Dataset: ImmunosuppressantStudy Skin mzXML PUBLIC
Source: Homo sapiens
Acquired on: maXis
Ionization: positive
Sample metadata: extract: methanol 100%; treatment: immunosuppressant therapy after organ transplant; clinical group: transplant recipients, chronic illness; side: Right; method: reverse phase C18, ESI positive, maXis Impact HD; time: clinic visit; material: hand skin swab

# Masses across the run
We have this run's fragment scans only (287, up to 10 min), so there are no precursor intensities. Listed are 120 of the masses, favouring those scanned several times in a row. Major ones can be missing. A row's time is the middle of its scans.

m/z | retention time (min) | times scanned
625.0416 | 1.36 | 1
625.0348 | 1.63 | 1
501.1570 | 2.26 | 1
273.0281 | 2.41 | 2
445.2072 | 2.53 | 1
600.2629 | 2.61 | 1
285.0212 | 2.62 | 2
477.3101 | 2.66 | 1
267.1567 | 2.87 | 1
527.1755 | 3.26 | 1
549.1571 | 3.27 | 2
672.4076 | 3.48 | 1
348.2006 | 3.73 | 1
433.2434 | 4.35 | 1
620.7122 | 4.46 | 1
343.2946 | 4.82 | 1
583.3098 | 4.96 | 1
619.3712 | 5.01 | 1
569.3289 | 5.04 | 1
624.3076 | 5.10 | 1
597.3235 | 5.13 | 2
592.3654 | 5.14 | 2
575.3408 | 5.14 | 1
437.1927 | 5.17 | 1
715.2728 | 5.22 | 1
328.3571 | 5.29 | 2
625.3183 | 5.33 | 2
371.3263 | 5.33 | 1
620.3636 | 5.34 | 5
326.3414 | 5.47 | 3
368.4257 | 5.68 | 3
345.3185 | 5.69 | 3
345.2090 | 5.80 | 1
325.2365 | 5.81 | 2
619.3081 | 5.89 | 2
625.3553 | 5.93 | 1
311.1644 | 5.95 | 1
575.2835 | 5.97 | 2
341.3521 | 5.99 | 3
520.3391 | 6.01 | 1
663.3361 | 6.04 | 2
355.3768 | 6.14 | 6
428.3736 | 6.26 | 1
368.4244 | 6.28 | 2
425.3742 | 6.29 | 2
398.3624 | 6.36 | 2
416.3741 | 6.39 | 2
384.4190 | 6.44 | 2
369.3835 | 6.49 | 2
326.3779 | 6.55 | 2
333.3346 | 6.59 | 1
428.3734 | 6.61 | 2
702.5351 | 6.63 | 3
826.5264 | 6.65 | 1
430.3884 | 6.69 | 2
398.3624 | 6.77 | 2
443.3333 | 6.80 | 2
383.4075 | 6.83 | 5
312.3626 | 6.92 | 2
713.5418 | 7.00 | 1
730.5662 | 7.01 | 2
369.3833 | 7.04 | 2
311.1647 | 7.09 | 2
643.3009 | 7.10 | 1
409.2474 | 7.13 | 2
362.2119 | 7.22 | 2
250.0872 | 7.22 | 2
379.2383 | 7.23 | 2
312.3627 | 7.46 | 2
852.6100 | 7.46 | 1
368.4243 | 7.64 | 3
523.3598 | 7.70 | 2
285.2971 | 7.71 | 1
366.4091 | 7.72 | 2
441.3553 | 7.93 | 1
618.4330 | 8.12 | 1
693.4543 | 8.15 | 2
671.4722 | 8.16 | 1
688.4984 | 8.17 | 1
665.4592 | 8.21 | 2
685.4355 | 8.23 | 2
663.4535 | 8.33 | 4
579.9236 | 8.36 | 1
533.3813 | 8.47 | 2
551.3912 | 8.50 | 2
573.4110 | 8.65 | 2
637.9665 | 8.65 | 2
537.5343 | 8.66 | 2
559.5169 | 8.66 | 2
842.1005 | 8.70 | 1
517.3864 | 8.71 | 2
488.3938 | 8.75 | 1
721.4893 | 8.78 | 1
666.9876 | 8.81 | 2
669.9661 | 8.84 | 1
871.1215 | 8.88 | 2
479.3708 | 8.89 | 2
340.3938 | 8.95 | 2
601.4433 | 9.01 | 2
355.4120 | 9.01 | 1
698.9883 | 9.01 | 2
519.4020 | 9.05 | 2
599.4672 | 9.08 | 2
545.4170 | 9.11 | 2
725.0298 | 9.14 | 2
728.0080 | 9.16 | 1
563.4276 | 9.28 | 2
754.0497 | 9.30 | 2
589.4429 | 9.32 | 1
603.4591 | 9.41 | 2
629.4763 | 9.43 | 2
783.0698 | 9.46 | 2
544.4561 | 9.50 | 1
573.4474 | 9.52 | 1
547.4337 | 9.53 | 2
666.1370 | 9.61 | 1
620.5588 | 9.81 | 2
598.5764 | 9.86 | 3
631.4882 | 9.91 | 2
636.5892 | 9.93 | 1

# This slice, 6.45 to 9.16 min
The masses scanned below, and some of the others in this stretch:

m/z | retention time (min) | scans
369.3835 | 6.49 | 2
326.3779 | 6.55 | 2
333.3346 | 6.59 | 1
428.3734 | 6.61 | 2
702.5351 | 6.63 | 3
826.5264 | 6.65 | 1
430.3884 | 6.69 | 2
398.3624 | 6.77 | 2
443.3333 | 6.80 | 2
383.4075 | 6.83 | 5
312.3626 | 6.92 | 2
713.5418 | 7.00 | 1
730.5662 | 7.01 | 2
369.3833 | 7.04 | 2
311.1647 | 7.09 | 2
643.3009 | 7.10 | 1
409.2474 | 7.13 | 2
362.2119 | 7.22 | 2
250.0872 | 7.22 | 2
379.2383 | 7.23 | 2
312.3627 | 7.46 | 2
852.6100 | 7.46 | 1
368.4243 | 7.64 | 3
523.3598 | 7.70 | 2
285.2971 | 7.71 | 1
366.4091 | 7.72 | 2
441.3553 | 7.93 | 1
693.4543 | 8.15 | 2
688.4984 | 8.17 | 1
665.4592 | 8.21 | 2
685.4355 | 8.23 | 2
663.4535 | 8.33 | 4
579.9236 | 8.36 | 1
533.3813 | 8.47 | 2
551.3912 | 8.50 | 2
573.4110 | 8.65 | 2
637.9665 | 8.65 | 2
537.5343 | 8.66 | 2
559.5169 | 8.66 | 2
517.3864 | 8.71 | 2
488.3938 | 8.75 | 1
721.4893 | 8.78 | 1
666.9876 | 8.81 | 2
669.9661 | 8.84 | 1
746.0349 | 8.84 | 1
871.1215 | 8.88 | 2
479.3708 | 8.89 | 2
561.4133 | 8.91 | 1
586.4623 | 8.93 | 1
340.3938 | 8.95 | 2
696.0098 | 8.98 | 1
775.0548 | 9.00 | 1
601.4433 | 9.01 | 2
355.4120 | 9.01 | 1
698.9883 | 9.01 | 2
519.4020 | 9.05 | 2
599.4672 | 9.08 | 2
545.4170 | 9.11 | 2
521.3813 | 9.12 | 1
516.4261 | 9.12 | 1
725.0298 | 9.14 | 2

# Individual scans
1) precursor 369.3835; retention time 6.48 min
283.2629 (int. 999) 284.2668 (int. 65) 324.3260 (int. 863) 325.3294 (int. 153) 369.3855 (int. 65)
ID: The ion is C23H49N2O+. This scan alone may not settle the call.

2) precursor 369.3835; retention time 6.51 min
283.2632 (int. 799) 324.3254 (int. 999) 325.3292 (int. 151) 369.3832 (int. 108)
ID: Likely Stearamidopropyl dimethylamine, CCCCCCCCCCCCCCCCCC(=O)NCCCN(C)C or a close isomer (C23H48N2O, [M+H]+). Class: Fatty Acyls. This scan alone may not settle the call.
Assigned peaks: 324.3254 C21H42NO+ loss of C2H7N; 369.3832 precursor

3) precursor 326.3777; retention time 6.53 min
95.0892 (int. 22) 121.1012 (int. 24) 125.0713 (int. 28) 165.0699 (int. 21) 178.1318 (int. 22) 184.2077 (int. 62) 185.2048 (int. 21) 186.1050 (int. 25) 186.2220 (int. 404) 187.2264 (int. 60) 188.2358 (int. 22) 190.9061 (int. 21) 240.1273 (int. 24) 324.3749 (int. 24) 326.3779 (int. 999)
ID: Likely Didecyl-dimethylammonium, CCCCCCCCCC[N+](C)(C)CCCCCCCCCC or a close isomer (C22H48N, [M]+). Class: Organonitrogen compounds.
Ranked candidates for C22H48N [M]+: Didecyl-dimethylammonium, CCCCCCCCCC[N+](C)(C)CCCCCCCCCC: 0.33; none of these: 0.67
Assigned peaks: 186.2220 C12H28N+

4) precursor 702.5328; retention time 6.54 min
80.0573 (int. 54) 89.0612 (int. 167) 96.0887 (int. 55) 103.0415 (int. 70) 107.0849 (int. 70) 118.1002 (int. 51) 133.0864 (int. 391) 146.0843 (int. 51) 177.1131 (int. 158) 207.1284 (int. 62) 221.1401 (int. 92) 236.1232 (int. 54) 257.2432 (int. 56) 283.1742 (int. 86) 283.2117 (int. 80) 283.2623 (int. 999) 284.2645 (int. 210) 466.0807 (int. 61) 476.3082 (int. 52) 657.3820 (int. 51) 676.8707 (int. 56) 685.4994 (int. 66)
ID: Likely formula C35H72O12 ([M+NH4]+, ion C35H76NO12+). This scan alone may not settle the call.
Ranked candidates for C35H72O12 [M+NH4]+: CCCCCCCCCCCCCOCCOCCOCCOCCOCCOCCOCCOCCOCCOCCOCCO: 0.31; CC(C)CCCCCCCCCCOCCOCCOCCOCCOCCOCCOCCOCCOCCOCCOCCO: 0.06; none of these: 0.63
Assigned peaks: 107.0849 C8H11+; 133.0864 C6H13O3+; 177.1131 C8H17O4+; 283.1742 C12H27O7+; 283.2623 C18H35O2+

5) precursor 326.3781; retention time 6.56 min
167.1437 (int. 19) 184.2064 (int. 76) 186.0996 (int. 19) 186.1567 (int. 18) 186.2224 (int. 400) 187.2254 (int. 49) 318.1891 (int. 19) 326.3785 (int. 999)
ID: Likely Didecyl-dimethylammonium, CCCCCCCCCC[N+](C)(C)CCCCCCCCCC or a close isomer (C22H48N, [M]+). Class: Organonitrogen compounds. This scan alone may not settle the call.
Ranked candidates for C22H48N [M]+: Didecyl-dimethylammonium, CCCCCCCCCC[N+](C)(C)CCCCCCCCCC: 0.27; none of these: 0.73
Assigned peaks: 184.2064 C12H26N+; 186.2224 C12H28N+; 326.3785 precursor

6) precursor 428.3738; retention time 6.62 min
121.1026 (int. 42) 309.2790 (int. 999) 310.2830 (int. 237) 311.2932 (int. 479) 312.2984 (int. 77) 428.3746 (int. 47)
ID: [M]+ of C25H50NO4; a weak lead is CCCCCCCCC=CCCCCCCCC(=O)OCC[N+](C)(CCO)CCO or something close to it.
Assigned peaks: 309.2790 C20H37O2+; 311.2932 C20H39O2+; 428.3746 precursor

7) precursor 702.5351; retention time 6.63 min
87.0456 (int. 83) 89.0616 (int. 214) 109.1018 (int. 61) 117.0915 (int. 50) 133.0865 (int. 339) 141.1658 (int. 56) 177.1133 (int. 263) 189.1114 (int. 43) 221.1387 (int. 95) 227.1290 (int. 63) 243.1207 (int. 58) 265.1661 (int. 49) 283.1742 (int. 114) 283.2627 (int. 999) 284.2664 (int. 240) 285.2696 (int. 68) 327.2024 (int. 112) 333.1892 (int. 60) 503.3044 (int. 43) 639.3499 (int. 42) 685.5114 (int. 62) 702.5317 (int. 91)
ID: [M+NH4]+ of C35H72O12; a weak lead is CCCCCCCCCCCCCOCCOCCOCCOCCOCCOCCOCCOCCOCCOCCOCCO or something close to it.
Ranked candidates for C35H72O12 [M+NH4]+: CCCCCCCCCCCCCOCCOCCOCCOCCOCCOCCOCCOCCOCCOCCOCCO: 0.39; CC(C)CCCCCCCCCCOCCOCCOCCOCCOCCOCCOCCOCCOCCOCCOCCO: 0.07; none of these: 0.54
Assigned peaks: 109.1018 C8H13+; 117.0915 C6H13O2+; 133.0865 C6H13O3+; 177.1133 C8H17O4+; 189.1114 C9H17O4+; 221.1387 C10H21O5+; 227.1290 C12H19O4+; 265.1661 C12H25O6+; 283.1742 C12H27O7+; 283.2627 C18H35O2+; 327.2024 C14H31O8+; 333.1892 C16H29O7+; 503.3044 C22H47O12+; 685.5114 C35H73O12+ loss of NH3; 702.5317 precursor

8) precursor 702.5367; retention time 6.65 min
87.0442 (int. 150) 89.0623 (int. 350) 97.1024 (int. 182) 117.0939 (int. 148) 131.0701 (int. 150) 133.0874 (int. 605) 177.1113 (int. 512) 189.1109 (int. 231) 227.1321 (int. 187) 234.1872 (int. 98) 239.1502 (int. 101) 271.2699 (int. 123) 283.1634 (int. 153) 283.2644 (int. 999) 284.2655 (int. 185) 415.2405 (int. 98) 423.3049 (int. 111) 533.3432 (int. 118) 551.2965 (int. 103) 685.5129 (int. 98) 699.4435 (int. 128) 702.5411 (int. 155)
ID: The ion is C35H76NO12+. This scan alone may not settle the call.

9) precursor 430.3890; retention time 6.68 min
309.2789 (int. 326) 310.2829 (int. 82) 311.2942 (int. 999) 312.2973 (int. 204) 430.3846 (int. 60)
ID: [M]+ of C25H52NO4; a weak lead is bis(2-hydroxyethyl)-methyl-(2-octadecanoyloxyethyl)azanium, CCCCCCCCCCCCCCCCCC(=O)OCC[N+](C)(CCO)CCO or something close to it. This scan alone may not settle the call.
Assigned peaks: 311.2942 C20H39O2+; 430.3846 precursor

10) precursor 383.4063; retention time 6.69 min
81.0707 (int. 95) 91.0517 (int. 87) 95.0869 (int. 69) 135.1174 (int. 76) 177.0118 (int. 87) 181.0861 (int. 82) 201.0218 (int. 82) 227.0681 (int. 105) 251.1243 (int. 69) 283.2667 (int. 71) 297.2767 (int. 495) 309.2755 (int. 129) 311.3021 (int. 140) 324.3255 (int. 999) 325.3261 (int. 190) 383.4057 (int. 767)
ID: By mass alone: 135.1174 C10H15+, 81.0707 C6H9+. No formula scored well. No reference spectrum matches.

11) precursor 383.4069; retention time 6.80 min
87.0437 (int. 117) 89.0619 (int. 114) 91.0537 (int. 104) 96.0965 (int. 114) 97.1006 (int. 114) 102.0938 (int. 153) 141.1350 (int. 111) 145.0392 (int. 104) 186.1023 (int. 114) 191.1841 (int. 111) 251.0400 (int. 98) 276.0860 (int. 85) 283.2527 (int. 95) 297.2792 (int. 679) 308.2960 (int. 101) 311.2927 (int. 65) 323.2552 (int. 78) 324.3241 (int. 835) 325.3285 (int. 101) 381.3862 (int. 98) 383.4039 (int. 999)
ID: By mass alone: 97.1006 C7H13+, 91.0537 C7H7+, 87.0437 C4H7O2+. No formula scored well. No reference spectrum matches.

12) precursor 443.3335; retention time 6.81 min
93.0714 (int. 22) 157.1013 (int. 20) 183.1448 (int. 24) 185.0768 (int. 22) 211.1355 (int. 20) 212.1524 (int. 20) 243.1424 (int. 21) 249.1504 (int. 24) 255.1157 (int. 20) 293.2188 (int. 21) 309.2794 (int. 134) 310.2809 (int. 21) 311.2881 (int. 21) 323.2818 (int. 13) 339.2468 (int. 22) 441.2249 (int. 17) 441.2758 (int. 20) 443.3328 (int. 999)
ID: Ion formula probably C23H48NaO6+. Another ion of the same compound would help confirm this.

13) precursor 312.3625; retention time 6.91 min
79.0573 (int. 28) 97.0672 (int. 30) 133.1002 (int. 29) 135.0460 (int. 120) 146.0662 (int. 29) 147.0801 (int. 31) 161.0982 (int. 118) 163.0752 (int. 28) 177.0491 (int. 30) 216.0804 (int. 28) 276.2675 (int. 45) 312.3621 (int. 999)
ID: Ion formula probably C21H46N+. This scan alone may not settle the call.

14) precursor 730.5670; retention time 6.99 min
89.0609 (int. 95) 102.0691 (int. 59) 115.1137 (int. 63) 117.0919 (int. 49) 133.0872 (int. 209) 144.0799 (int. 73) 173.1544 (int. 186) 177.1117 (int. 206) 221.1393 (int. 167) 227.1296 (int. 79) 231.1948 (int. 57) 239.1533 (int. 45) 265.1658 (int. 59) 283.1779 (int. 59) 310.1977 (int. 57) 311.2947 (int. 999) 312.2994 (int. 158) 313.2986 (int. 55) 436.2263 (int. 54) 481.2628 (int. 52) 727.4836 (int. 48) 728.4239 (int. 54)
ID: Ion formula probably C37H80NO12+.
Ranked candidates for C37H76O12 [M+NH4]+: CCCCCCCCCCCCCCCOCCOCCOCCOCCOCCOCCOCCOCCOCCOCCOCCO: 0.28; none of these: 0.72
Assigned peaks: 117.0919 C6H13O2+; 173.1544 C10H21O2+; 177.1117 C8H17O4+; 221.1393 C10H21O5+; 231.1948 C13H27O3+; 265.1658 C12H25O6+; 311.2947 C20H39O2+

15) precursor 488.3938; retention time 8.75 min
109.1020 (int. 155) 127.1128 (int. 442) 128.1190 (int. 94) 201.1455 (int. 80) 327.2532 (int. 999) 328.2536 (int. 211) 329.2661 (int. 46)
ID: Ion formula probably C27H54NO6+.
Assigned peaks: 109.1020 C8H13+; 127.1128 C8H15O+; 327.2532 C19H35O4+

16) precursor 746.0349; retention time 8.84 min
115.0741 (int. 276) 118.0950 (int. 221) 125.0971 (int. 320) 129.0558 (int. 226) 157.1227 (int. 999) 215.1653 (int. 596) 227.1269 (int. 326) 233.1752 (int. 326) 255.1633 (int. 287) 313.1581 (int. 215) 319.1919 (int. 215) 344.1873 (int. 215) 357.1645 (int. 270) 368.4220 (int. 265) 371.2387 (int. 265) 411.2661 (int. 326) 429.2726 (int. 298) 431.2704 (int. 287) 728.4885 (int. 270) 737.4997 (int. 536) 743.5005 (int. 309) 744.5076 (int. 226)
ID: By mass alone: 157.1227 C9H17O2+, 125.0971 C8H13O+. No formula scored well. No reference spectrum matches.

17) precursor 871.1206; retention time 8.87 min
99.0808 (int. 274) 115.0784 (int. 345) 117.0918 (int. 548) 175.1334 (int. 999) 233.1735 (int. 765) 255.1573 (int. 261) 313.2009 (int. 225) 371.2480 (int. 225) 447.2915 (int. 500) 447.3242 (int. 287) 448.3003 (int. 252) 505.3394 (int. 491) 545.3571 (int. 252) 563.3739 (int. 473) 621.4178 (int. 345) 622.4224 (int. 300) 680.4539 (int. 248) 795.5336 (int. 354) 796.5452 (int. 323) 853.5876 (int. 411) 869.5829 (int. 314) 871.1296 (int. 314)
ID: By mass alone: 117.0918 C6H13O2+, 99.0808 C6H11O+. No formula scored well. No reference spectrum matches.

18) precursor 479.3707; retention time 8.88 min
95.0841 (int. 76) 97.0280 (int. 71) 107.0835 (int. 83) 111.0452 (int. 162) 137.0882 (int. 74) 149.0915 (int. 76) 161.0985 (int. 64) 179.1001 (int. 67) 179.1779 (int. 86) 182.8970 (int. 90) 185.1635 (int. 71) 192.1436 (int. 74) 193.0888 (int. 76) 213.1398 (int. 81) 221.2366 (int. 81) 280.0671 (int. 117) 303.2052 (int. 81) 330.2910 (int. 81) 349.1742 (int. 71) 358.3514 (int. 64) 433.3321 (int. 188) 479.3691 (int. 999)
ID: Ion formula probably C27H52NaO5+. Another ion of the same compound would help confirm this.

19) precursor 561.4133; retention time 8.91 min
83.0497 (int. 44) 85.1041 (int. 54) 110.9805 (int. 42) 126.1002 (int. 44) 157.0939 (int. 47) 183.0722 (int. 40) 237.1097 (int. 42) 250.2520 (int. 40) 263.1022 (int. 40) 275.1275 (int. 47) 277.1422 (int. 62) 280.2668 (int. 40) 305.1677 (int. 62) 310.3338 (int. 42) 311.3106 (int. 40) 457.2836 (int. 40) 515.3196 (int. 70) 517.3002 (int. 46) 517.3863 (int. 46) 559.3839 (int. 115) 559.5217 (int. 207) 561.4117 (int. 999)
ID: Ion formula probably C32H58NaO6+. Another ion of the same compound would help confirm this.

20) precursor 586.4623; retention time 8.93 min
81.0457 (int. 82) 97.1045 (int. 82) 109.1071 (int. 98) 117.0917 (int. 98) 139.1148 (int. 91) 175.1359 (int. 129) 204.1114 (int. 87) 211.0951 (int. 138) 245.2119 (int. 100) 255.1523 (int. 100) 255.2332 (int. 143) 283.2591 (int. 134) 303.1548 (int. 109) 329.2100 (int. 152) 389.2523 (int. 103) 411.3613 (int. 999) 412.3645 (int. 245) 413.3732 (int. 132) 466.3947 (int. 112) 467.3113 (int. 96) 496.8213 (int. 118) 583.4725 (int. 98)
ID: Ion formula probably C40H60NO2+. This scan alone may not settle the call.

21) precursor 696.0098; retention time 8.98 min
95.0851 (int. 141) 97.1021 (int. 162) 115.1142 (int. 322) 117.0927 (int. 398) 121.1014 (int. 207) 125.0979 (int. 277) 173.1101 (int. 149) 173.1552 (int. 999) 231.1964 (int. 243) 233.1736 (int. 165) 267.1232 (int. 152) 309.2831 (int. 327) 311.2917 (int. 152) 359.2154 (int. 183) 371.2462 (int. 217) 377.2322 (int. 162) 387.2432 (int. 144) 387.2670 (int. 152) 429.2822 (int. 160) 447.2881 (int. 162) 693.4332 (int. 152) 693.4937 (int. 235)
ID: By mass alone: 121.1014 C9H13+, 97.1021 C7H13+, 95.0851 C7H11+. No formula scored well. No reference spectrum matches.

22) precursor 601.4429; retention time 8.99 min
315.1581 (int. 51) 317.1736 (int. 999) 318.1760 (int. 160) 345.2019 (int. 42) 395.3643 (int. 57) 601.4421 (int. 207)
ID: Ion formula probably C37H61O6+. This scan alone may not settle the call.
Assigned peaks: 315.1581 C19H23O4+; 317.1736 C19H25O4+; 601.4421 precursor

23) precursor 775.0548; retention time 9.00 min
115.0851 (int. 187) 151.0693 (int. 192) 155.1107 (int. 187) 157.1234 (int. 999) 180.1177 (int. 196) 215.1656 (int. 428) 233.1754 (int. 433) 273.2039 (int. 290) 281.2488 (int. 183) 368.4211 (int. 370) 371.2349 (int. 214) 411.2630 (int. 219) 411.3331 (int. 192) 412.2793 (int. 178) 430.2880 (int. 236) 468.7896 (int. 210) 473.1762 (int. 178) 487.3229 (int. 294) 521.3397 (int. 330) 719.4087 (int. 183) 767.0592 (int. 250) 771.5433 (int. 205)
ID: By mass alone: 157.1234 C9H17O2+. No formula scored well. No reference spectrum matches.

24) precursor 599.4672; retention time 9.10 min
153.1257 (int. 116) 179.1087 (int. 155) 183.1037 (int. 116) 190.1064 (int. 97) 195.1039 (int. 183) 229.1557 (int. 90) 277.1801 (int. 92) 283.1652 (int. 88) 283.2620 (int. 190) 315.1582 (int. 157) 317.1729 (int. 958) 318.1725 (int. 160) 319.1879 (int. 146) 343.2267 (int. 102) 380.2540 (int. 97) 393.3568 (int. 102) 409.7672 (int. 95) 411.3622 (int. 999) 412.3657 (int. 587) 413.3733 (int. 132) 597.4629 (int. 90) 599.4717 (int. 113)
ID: Ion formula probably C38H63O5+. This scan alone may not settle the call.
Ranked candidates for C38H62O5 [M+H]+: CCC(CCC(C)C1CCC2C3C(=O)C=C4CC(OC(=O)CCCCCCCC(=O)O)CCC4(C)C3CCC12C)C(C)C (in silico): 0.10; none of these: 0.90
Assigned peaks: 277.1801 C17H25O3+; 283.2620 C18H35O2+; 315.1582 C19H23O4+; 317.1729 C19H25O4+; 343.2267 C22H31O3+; 411.3622 C29H47O+; 599.4717 precursor

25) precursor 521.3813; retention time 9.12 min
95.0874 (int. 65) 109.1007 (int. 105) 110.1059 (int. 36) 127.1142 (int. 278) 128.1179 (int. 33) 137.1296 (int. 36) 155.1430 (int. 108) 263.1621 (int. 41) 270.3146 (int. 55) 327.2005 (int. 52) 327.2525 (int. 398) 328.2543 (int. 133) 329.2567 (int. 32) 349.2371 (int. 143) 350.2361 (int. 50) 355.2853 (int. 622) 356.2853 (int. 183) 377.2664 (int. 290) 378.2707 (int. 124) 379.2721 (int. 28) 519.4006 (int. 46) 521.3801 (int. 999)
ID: Ion formula probably C29H54NaO6+.
Assigned peaks: 109.1007 C8H13+; 155.1430 C10H19O+; 263.1621 C14H24NaO3+; 349.2371 C19H34NaO4+; 355.2853 C21H39O4+; 377.2664 C21H38NaO4+; 521.3801 precursor

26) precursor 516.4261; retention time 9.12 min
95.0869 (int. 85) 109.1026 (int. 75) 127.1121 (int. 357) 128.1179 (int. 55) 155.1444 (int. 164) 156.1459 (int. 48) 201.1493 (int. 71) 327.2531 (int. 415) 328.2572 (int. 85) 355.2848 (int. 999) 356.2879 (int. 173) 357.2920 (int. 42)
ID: Likely formula C29H54O6 ([M+NH4]+, ion C29H58NO6+). Class: Glycerolipids. This scan alone may not settle the call.
Assigned peaks: 127.1121 C8H15O+; 201.1493 C11H21O3+; 327.2531 C19H35O4+; 355.2848 C21H39O4+

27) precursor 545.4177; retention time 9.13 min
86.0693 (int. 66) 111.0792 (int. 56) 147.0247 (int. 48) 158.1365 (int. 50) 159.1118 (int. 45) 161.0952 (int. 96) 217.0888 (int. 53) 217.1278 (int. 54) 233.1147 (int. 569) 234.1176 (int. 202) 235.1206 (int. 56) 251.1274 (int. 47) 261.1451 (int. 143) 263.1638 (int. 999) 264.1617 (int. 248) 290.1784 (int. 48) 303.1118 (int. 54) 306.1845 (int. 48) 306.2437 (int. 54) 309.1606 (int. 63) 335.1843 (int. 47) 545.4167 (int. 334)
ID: Ion formula probably C34H57O5+. This scan alone may not settle the call.

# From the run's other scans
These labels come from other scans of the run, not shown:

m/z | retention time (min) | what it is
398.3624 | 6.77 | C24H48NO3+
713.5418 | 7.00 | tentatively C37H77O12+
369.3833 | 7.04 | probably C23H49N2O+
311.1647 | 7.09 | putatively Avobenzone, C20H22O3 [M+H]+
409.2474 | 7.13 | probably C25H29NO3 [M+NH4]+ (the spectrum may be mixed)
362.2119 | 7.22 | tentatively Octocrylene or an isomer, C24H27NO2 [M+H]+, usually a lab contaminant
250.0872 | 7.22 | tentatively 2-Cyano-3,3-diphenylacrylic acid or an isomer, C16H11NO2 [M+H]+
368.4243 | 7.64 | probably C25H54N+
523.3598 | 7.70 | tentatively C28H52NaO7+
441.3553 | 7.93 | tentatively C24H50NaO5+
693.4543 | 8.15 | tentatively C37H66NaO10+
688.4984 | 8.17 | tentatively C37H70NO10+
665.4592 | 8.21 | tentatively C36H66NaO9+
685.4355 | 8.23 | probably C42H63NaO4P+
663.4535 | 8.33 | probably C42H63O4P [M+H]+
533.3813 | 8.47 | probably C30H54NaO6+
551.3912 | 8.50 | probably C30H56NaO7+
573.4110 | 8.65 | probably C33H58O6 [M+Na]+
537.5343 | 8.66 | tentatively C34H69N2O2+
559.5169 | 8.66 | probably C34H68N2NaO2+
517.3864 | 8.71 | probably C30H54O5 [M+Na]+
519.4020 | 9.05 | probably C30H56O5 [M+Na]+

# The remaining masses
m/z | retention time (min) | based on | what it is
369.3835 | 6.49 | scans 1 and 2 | likely Stearamidopropyl dimethylamine or an isomer, C23H48N2O [M+H]+, usually a lab contaminant
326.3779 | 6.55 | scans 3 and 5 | likely Didecyl-dimethylammonium or an isomer, C22H48N [M]+, usually a lab contaminant
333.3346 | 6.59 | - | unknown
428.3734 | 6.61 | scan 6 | tentatively CCCCCCCCC=CCCCCCCCC(=O)OCC[N+](C)(CCO)CCO or an isomer, C25H50NO4 [M]+, usually a lab contaminant
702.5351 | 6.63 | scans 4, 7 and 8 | tentatively CCCCCCCCCCCCCOCCOCCOCCOCCOCCOCCOCCOCCOCCOCCOCCO or an isomer, C35H72O12 [M+NH4]+, usually a lab contaminant
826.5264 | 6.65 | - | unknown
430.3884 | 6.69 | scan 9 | tentatively bis(2-hydroxyethyl)-methyl-(2-octadecanoyloxyethyl)azanium or an isomer, C25H52NO4 [M]+, usually a lab contaminant
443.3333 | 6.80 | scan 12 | tentatively C23H48NaO6+
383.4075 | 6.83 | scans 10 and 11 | unknown
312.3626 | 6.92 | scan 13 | tentatively C21H46N+
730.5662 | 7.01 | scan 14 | tentatively C37H80NO12+
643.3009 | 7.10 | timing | probably [2M+Na]+ of the molecule that gives 311.1647 (putatively Avobenzone)
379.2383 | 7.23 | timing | probably [M+NH4]+ of the molecule that gives 362.2119 (tentatively Octocrylene or an isomer), usually a lab contaminant
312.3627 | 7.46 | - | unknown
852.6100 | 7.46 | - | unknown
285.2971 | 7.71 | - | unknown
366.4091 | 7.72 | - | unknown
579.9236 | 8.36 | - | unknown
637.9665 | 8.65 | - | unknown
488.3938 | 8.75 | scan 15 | tentatively C27H54NO6+
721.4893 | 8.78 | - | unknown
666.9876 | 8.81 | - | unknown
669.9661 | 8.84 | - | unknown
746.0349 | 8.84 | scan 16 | unknown
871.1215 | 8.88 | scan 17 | unknown
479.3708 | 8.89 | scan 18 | tentatively C27H52NaO5+
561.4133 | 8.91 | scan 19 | tentatively C32H58NaO6+
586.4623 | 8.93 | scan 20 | tentatively C40H60NO2+
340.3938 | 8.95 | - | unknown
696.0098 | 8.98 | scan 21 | unknown
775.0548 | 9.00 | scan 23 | unknown
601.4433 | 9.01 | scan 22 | tentatively C37H61O6+
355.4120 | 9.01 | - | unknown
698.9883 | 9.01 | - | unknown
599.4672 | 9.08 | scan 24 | tentatively C38H63O5+
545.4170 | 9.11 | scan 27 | tentatively C34H57O5+
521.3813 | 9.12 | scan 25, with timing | probably [M+Na]+ of the molecule that gives 516.4261 (C29H54O6)
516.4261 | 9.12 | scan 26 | probably C29H54O6 [M+NH4]+
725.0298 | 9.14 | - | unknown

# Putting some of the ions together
- At 7.09 min, 2 masses probably come from one molecule, putatively Avobenzone (C20H22O3): 311.1647 [M+H]+ and 643.3009 [2M+Na]+.
- At 7.22 min, 2 masses probably come from one molecule, tentatively Octocrylene or an isomer (C24H27NO2), usually a lab contaminant: 362.2119 [M+H]+ and 379.2383 [M+NH4]+.
- At 9.12 min, 2 masses probably come from one molecule, C29H54O6: 516.4261 [M+NH4]+ and 521.3813 [M+Na]+.